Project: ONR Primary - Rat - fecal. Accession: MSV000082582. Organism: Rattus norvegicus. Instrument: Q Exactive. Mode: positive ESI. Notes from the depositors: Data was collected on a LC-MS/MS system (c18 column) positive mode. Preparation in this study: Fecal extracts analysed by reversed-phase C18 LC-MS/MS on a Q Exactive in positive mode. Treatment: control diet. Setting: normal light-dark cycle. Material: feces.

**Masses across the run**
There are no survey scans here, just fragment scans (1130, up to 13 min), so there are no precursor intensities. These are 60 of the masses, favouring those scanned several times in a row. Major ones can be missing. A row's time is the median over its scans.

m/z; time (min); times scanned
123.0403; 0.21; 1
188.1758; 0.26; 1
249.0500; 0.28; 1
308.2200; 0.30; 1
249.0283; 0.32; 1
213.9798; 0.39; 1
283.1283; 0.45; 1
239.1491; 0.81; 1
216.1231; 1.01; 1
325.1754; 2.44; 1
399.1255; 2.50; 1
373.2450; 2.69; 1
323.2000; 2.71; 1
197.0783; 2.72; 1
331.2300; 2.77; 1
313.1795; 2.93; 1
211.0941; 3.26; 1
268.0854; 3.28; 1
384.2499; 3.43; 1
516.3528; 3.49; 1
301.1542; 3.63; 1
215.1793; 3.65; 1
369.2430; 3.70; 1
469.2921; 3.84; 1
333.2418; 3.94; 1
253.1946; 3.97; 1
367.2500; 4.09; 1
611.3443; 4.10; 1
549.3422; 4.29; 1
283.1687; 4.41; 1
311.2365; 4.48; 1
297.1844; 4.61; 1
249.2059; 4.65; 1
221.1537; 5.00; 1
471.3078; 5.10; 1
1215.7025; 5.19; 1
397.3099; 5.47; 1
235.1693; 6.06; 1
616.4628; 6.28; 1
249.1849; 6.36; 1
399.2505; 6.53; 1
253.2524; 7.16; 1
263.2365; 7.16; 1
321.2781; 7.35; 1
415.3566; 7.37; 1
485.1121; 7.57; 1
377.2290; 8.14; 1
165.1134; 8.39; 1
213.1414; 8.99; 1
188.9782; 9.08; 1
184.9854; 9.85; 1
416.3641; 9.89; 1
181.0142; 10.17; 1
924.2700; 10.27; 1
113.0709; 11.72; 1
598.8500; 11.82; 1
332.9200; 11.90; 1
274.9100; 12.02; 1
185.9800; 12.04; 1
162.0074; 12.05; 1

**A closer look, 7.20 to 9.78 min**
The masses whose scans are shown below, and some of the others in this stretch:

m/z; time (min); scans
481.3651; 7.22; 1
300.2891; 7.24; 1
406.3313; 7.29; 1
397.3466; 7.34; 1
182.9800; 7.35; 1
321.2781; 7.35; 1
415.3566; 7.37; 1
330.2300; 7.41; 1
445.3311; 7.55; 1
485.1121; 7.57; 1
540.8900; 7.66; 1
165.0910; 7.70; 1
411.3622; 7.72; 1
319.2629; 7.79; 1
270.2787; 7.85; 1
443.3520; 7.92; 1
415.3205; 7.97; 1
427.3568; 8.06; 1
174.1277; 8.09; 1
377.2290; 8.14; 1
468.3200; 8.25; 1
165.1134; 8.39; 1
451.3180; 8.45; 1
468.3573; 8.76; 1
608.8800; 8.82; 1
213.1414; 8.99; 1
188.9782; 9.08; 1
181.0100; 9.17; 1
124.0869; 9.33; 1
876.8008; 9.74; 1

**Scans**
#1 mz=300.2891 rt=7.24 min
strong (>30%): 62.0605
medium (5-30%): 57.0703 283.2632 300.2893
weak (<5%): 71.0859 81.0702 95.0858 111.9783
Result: C18H37NO2, seen as [M+H]+. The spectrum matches Palmitoylethanolamide, CCCCCCCCCCCCCCCC(=O)NCCO (MSI level 2). Chain isomers are possible.
Fragment ions: 57.0703 C4H9+; 62.0605 C2H8NO+; 71.0859 C5H11+; 81.0702 C6H9+; 95.0858 C7H11+; 283.2632 C18H35O2+ loss of NH3; 300.2893 C18H38NO2+ (precursor)

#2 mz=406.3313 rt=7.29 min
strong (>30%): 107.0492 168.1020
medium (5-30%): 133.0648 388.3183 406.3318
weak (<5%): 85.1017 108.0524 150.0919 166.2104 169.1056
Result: Likely formula C25H43NO3 ([M+H]+, ion C25H44NO3+). Estimated probability 1.00.
Fragment ions: 107.0492 C7H7O+; 133.0648 C9H9O+; 168.1020 C9H14NO2+; 406.3318 C25H44NO3+ (precursor)
Ranked candidates for C25H43NO3 [M+H]+: CCCCCCCCCCCCCCCC(=O)NC(CO)Cc1ccc(O)cc1 (in silico): 17%; not listed: 83%

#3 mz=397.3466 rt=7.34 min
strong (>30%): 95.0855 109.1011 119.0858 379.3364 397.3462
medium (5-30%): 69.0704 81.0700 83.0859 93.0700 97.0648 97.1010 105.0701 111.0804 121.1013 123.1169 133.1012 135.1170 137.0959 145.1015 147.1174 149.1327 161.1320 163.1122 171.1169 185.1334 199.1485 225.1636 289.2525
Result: Ion formula C28H45O+; adduct and structure open. Estimated probability 1.00.
Fragment ions: 69.0704 C5H9+; 81.0700 C6H9+; 83.0859 C6H11+; 93.0700 C7H9+; 95.0855 C7H11+; 97.0648 C6H9O+; 97.1010 C7H13+; 105.0701 C8H9+; 109.1011 C8H13+; 111.0804 C7H11O+; 119.0858 C9H11+; 121.1013 C9H13+; 123.1169 C9H15+; 133.1012 C10H13+; 135.1170 C10H15+; 137.0959 C9H13O+; 145.1015 C11H13+; 147.1174 C11H15+; 149.1327 C11H17+; 161.1320 C12H17+; 163.1122 C11H15O+; 171.1169 C13H15+; 185.1334 C14H17+; 199.1485 C15H19+ loss of C13H26O; 225.1636 C17H21+ loss of C11H24O; 289.2525 C20H33O+ loss of C8H12; 379.3364 C28H43+ loss of H2O; 397.3462 C28H45O+ (precursor)

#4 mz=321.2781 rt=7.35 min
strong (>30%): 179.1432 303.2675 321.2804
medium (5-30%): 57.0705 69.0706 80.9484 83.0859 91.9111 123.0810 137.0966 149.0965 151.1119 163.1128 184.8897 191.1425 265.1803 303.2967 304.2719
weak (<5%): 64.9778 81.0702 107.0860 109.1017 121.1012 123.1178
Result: Likely formula C21H36O2 ([M+H]+, ion C21H37O2+). Estimated probability 0.83.
Fragment ions: 57.0705 C4H9+; 69.0706 C5H9+; 81.0702 C6H9+; 83.0859 C6H11+; 107.0860 C8H11+; 109.1017 C8H13+; 121.1012 C9H13+; 123.0810 C8H11O+ loss of C13H26O; 123.1178 C9H15+ loss of C12H22O2; 137.0966 C9H13O+ loss of C12H24O; 149.0965 C10H13O+ loss of C11H24O; 151.1119 C10H15O+ loss of C11H22O; 163.1128 C11H15O+ loss of C10H22O; 179.1432 C12H19O+ loss of C9H18O; 191.1425 C13H19O+ loss of C8H18O; 303.2675 C21H35O+ loss of H2O; 321.2804 C21H37O2+ (precursor)

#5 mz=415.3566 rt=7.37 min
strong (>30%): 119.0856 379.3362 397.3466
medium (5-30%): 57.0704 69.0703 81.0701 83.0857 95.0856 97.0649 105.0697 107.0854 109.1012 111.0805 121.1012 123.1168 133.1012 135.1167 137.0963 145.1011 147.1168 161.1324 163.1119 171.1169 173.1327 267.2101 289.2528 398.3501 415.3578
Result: Likely formula C28H46O2 ([M+H]+, ion C28H47O2+). Estimated probability 0.88. Likely class: Steroids and steroid derivatives.
Fragment ions: 57.0704 C4H9+; 69.0703 C5H9+; 81.0701 C6H9+; 83.0857 C6H11+; 95.0856 C7H11+; 97.0649 C6H9O+; 105.0697 C8H9+; 107.0854 C8H11+; 109.1012 C8H13+; 111.0805 C7H11O+; 119.0856 C9H11+; 121.1012 C9H13+; 123.1168 C9H15+; 133.1012 C10H13+; 135.1167 C10H15+; 137.0963 C9H13O+; 145.1011 C11H13+; 147.1168 C11H15+; 161.1324 C12H17+; 163.1119 C11H15O+; 171.1169 C13H15+; 173.1327 C13H17+; 289.2528 C20H33O+ loss of C8H14O; 379.3362 C28H43+ loss of 2 H2O; 397.3466 C28H45O+ loss of H2O; 415.3578 C28H47O2+ (precursor)

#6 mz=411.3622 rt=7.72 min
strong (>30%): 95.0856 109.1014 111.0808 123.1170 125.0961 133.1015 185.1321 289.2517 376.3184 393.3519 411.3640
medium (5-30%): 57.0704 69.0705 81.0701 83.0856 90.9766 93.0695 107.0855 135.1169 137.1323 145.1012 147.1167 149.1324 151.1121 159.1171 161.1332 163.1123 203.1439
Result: Ion formula C29H47O+; adduct and structure open. Estimated probability 0.99.
Fragment ions: 57.0704 C4H9+; 69.0705 C5H9+; 81.0701 C6H9+; 83.0856 C6H11+; 93.0695 C7H9+; 95.0856 C7H11+; 107.0855 C8H11+; 109.1014 C8H13+; 111.0808 C7H11O+; 123.1170 C9H15+; 125.0961 C8H13O+; 133.1015 C10H13+; 135.1169 C10H15+; 137.1323 C10H17+; 145.1012 C11H13+; 147.1167 C11H15+; 149.1324 C11H17+; 151.1121 C10H15O+; 159.1171 C12H15+; 161.1332 C12H17+; 163.1123 C11H15O+; 185.1321 C14H17+; 203.1439 C14H19O+; 289.2517 C20H33O+ loss of C9H14; 393.3519 C29H45+ loss of H2O; 411.3640 C29H47O+ (precursor)

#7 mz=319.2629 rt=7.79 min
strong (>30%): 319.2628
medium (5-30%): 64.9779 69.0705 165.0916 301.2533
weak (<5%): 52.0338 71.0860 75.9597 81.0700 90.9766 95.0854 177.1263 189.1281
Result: Ion formula C21H35O2+; adduct and structure open. Estimated probability 0.99.
Fragment ions: 69.0705 C5H9+; 71.0860 C5H11+; 81.0700 C6H9+; 95.0854 C7H11+; 165.0916 C10H13O2+ loss of C11H22; 189.1281 C13H17O+ loss of C8H18O; 301.2533 C21H33O+ loss of H2O; 319.2628 C21H35O2+ (precursor)
Ranked candidates for C21H34O2 [M+H]+: CCCCCCCCCCCCC1=C(C)C(=O)C(C)=C(C)C1=O (in silico): 8%; CCC(C)CCCC1(C)CCc2c(C)c(CO)c(C)c(C)c2O1: 7%; 2,5,7,8-tetramethyl-2-octyl-3,4-dihydrochromen-6-ol, CCCCCCCCC1(C)CCc2c(C)c(O)c(C)c(C)c2O1: 4%; not listed: 81%

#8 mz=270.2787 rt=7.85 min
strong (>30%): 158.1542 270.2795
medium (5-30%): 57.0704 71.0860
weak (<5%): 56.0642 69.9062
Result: Likely formula C17H35NO ([M+H]+, ion C17H36NO+). Estimated probability 0.97.
Fragment ions: 57.0704 C4H9+; 71.0860 C5H11+ loss of C12H25NO; 158.1542 C9H20NO+ loss of C8H16; 270.2795 C17H36NO+ (precursor)
Ranked candidates for C17H35NO [M+H]+: N,N-bis(2-ethylhexyl)formamide, CCCCC(CC)CN(C=O)CC(CC)CCCC: 28%; N,N-dioctylformamide, CCCCCCCCN(C=O)CCCCCCCC: 6%; N-octylnonanamide, CCCCCCCCNC(=O)CCCCCCCC: 4%; not listed: 62%

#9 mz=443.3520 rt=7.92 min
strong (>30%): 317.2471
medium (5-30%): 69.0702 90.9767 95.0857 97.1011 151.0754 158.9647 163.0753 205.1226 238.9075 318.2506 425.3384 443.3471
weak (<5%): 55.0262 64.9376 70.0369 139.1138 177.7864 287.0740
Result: Candidate ion formulas, none certain: C29H47O3+ 0.93. If C29H47O3+: fragment formulas: 317.2471 C21H33O2+, 205.1226 C13H17O2+, 163.0753 C10H11O2+, 151.0754 C9H11O2+, 97.1011 C7H13+, 95.0857 C7H11+, 69.0702 C5H9+. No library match.

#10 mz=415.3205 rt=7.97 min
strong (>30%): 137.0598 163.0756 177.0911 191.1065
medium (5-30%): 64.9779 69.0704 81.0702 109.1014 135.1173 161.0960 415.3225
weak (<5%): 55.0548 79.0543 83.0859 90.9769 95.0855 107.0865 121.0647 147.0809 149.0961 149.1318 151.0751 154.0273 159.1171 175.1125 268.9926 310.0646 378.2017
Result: Ion formula C27H43O3+; adduct and structure open. Estimated probability 0.99.
Fragment ions: 69.0704 C5H9+; 81.0702 C6H9+; 83.0859 C6H11+; 95.0855 C7H11+; 109.1014 C8H13+; 121.0647 C8H9O+; 135.1173 C10H15+; 137.0598 C8H9O2+; 161.0960 C11H13O+; 163.0756 C10H11O2+; 177.0911 C11H13O2+; 191.1065 C12H15O2+; 415.3225 C27H43O3+ (precursor)
Ranked candidates: Cc1cc(O)cc2c1OC(C)(CCCC(C)CCCC(C)CCCC(C)C(=O)O)CC2 as [M+H-H2O]+: 24%; CC(C)=CCC(=O)C(C)CCCC(C)CCCC1(C)CCc2cc(O)cc(C)c2O1 as [M+H]+ (in silico): 4%; not listed: 72%

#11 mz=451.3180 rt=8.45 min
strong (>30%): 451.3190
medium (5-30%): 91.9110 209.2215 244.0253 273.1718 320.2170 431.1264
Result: Ion formula C28H44NaO3+; adduct and structure open. Another ion of the same compound would help confirm this.

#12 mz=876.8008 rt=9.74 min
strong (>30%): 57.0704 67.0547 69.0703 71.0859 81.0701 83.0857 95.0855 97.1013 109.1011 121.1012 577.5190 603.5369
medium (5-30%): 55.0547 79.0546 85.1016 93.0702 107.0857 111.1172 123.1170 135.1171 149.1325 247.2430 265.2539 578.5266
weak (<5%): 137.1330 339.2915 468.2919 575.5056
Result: triacylglycerol; TG 52:2; C55H102O6; [M+NH4]+.
Fragment ions: 55.0547 C4H7+; 57.0704 C4H9+; 67.0547 C5H7+; 69.0703 C5H9+; 71.0859 C5H11+; 79.0546 C6H7+; 81.0701 C6H9+; 83.0857 C6H11+; 85.1016 C6H13+; 93.0702 C7H9+; 95.0855 C7H11+; 97.1013 C7H13+; 107.0857 C8H11+; 109.1011 C8H13+; 111.1172 C8H15+; 121.1012 C9H13+; 123.1170 C9H15+; 135.1171 C10H15+; 137.1330 C10H17+; 149.1325 C11H17+; 247.2430 C18H31+; 265.2539 C18H33O+; 575.5056 C37H67O4+; 577.5190 C37H69O4+; 603.5369 C39H71O4+

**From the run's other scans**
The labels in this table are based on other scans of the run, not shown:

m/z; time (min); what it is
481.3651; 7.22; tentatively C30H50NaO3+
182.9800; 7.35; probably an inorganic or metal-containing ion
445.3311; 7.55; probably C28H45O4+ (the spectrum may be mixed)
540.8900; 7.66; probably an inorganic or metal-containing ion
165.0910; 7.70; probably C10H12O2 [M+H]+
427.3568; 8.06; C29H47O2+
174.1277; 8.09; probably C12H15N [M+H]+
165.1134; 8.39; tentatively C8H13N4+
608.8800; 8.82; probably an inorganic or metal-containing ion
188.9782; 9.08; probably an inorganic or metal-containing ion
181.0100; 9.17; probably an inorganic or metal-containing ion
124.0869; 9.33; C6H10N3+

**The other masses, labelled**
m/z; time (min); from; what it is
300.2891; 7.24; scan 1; putatively Palmitoylethanolamide or an isomer, C18H37NO2 [M+H]+
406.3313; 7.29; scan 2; probably C25H43NO3 [M+H]+
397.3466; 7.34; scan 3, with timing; probably [M+H-H2O]+ of the molecule that gives 415.3566 (C28H46O2)
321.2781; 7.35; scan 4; probably C21H36O2 [M+H]+
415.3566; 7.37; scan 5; probably C28H46O2 [M+H]+
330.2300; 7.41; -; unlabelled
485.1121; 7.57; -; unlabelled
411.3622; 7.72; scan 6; C29H47O+
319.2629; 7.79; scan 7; C21H35O2+
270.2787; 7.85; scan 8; probably C17H35NO [M+H]+
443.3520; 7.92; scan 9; unlabelled
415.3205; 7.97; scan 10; C27H43O3+
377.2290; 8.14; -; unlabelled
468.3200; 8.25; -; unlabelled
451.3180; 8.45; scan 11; probably C28H44NaO3+
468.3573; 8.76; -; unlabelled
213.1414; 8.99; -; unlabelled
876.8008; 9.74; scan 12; TG 52:2, C55H102O6 [M+NH4]+

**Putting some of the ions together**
- At 7.37 min, 2 masses probably come from one molecule, C28H46O2: 415.3566 [M+H]+ and 397.3466 [M+H-H2O]+.